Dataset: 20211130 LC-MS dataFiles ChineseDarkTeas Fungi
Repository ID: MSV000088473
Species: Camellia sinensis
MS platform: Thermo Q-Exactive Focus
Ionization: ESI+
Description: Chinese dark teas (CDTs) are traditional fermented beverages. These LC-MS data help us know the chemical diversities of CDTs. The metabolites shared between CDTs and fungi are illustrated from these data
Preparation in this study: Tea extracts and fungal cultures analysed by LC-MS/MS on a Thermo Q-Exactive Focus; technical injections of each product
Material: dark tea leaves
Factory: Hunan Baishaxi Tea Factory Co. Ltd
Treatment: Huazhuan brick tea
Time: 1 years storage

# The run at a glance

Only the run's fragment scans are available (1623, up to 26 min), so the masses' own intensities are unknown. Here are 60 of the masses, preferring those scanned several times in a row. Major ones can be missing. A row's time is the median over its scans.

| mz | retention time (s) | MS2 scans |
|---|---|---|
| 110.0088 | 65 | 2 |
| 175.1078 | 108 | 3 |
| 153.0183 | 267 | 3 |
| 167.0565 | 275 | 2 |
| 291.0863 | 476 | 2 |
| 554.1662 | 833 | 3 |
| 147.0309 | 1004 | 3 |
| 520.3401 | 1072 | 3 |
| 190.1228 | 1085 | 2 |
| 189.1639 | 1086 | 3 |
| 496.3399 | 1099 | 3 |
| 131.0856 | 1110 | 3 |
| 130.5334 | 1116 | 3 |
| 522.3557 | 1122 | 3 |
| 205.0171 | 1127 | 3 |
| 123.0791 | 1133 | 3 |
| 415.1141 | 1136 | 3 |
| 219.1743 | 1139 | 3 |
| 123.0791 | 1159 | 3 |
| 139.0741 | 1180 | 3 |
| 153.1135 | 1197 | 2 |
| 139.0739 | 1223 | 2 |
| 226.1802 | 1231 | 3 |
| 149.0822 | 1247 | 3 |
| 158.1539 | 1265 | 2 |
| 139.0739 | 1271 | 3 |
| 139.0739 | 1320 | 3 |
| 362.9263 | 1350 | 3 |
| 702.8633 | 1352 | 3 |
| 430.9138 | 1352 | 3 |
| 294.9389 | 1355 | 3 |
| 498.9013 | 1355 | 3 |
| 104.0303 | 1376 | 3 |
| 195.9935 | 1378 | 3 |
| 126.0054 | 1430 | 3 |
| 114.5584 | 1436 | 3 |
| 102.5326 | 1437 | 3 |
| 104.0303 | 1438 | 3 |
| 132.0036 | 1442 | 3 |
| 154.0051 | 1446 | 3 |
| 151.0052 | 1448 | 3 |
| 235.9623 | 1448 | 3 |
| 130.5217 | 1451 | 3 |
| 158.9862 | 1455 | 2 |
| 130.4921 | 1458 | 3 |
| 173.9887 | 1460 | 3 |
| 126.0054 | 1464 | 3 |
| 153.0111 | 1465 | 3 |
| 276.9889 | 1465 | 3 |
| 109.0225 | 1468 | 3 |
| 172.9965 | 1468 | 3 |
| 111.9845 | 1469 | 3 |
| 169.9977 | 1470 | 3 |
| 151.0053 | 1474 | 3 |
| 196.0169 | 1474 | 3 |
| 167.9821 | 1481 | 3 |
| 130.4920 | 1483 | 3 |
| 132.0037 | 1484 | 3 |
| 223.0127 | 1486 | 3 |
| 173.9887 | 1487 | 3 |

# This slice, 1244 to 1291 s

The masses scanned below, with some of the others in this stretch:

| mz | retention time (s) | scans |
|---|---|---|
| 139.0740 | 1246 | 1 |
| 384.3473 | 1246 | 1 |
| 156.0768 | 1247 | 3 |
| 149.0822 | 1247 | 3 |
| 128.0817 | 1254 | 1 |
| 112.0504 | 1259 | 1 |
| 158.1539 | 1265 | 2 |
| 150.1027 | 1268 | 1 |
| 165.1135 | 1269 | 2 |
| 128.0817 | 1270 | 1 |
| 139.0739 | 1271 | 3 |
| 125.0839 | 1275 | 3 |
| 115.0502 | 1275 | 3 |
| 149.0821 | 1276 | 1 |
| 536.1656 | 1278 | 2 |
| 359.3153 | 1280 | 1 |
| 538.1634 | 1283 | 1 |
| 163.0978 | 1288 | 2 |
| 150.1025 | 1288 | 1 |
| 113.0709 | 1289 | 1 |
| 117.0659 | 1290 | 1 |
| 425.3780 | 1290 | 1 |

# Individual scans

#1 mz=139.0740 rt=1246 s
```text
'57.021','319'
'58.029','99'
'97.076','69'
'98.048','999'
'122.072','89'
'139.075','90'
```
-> Small ions: 122.072 C6H8N3+, 97.076 C5H9N2+.

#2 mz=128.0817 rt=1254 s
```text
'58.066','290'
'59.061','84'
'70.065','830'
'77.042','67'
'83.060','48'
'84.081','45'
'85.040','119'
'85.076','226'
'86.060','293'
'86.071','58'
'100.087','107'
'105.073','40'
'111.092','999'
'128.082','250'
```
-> Tentative composition C5H10N3O+.
Assigned peaks: 128.082 precursor | 100.087 C4H10N3+ | 86.071 C3H8N3+ | 86.060 C4H8NO+ | 85.076 C4H9N2+ | 85.040 C3H5N2O+ | 83.060 C4H7N2+ | 70.065 C4H8N+ | 59.061 C2H7N2+ | 58.066 C3H8N+

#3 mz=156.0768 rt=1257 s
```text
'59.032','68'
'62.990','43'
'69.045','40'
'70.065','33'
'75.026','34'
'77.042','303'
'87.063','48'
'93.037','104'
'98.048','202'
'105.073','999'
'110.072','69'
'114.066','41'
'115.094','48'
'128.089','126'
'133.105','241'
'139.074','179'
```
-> Tentative composition C6H10N3O2+. This scan alone may not settle the call. Much of the strong signal is not assigned to this ion.

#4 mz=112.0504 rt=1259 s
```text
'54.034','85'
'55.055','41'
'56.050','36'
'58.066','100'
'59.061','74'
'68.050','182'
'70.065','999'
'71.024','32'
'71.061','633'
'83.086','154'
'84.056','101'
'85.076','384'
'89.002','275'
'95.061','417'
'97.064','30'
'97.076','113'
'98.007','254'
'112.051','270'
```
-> Tentative composition C4H6N3O+.

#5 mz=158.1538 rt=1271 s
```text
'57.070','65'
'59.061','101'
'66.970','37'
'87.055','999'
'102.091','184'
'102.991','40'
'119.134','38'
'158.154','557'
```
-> Ion C9H20NO+, likely [M+H]+ of C9H19NO; structure open. Much of the strong signal is not assigned to this ion.

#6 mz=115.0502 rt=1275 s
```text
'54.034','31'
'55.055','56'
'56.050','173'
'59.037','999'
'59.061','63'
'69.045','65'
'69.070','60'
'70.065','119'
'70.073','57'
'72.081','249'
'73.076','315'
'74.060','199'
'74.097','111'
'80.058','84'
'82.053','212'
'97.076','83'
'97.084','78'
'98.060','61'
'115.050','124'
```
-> Tentative composition C4H7N2O2+.

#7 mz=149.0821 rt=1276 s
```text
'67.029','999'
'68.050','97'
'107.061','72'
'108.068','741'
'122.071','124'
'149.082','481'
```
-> Ion C7H9N4+, likely [M+H]+ of C7H8N4; structure open.
Assigned peaks: 149.082 precursor | 122.071 C6H8N3+ | 108.068 C6H8N2+• | 107.061 C6H7N2+ | 68.050 C4H6N+ | 67.029 C3H3N2+
Possible structures for C7H8N4 [M+H]+ (probability): (2,6-dimethylpyrimidin-4-yl)cyanamide, Cc1cc(NC#N)nc(C)n1 (0.15) | 5,7-dimethyl-[1,2,4]triazolo[1,5-a]pyrimidine, Cc1cc(C)n2ncnc2n1 (0.10) | 5,7-dimethyl-[1,2,4]triazolo[4,3-c]pyrimidine, Cc1cc2nncn2c(C)n1 (0.05) | 5,7-Dimethyl-[1,2,4]triazolo[4,3-a]pyrimidine, Cc1cc(C)n2cnnc2n1 (0.03) | other (0.67)

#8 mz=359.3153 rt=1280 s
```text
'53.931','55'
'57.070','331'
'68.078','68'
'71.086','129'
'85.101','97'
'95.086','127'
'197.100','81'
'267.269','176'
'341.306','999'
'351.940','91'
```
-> Probably MG 18:0, C21H42O4, as [M+H]+.
Assigned peaks: 341.306 C21H41O3+ | 267.269 C18H35O+ | 95.086 C7H11+ | 85.101 C6H13+ | 71.086 C5H11+ | 57.070 C4H9+

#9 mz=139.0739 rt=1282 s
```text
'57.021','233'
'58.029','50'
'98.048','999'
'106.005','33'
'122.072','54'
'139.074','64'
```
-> Small ions: 122.072 C6H8N3+.

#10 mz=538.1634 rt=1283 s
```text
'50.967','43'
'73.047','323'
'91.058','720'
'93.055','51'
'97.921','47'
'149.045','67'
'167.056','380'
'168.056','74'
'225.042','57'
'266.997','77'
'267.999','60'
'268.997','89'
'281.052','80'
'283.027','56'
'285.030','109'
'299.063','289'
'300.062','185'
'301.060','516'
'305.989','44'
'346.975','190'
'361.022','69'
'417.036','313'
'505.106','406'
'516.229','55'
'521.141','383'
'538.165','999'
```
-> Small ions: 168.056 C10H6N3+, 149.045 C5H9O5+, 93.055 C3H9O3+.

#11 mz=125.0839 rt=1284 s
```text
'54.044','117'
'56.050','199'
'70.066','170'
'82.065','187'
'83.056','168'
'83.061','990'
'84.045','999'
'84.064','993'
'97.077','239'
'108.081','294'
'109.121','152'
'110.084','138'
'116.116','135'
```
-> Small ions: 108.081 C7H10N+, 97.077 C5H9N2+, 84.045 C4H6NO+, 83.061 C4H7N2+, 82.065 C5H8N+, 70.066 C4H8N+, 56.050 C3H6N+. Possible markers: 84.045 (glutamate or glutamine fragment), 70.066 (proline immonium).

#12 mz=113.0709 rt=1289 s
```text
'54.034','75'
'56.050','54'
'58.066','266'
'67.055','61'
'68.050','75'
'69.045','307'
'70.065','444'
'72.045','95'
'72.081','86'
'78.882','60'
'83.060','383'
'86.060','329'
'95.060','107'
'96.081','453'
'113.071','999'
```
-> Ion C5H9N2O+, likely [M+H]+ of C5H8N2O; structure open.
Assigned peaks: 113.071 precursor | 95.060 C5H7N2+ | 86.060 C4H8NO+ | 83.060 C4H7N2+ | 72.045 C3H6NO+ | 70.065 C4H8N+ | 69.045 C3H5N2+ | 68.050 C4H6N+ | 58.066 C3H8N+ | 56.050 C3H6N+ | 54.034 C3H4N+

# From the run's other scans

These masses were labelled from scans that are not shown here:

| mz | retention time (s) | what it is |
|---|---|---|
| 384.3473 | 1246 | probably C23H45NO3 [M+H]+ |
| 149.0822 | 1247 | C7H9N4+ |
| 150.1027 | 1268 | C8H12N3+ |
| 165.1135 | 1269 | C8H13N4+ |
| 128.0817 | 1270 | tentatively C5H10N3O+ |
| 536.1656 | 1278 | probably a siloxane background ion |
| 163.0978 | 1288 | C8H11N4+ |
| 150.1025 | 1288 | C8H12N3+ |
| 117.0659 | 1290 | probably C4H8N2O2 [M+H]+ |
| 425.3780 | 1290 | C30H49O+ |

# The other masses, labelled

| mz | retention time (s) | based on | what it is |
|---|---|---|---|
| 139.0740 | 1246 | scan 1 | unknown |
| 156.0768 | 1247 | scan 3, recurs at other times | tentatively C6H10N3O2+ (the spectrum may be mixed) (perhaps background, or a peak's tail) |
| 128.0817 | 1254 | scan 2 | tentatively C5H10N3O+ |
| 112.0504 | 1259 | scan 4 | tentatively C4H6N3O+ |
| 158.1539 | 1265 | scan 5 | probably C9H19NO [M+H]+ (the spectrum may be mixed) |
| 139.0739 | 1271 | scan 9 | unknown |
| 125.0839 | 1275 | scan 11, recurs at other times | unknown (perhaps background, or a peak's tail) |
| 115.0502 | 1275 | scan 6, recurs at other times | tentatively C4H7N2O2+ (perhaps background, or a peak's tail) |
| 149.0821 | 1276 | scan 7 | probably C7H8N4 [M+H]+ |
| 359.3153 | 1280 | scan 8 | likely MG 18:0, C21H42O4 [M+H]+ |
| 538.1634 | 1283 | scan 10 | unknown |
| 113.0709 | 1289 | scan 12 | probably C5H8N2O [M+H]+ |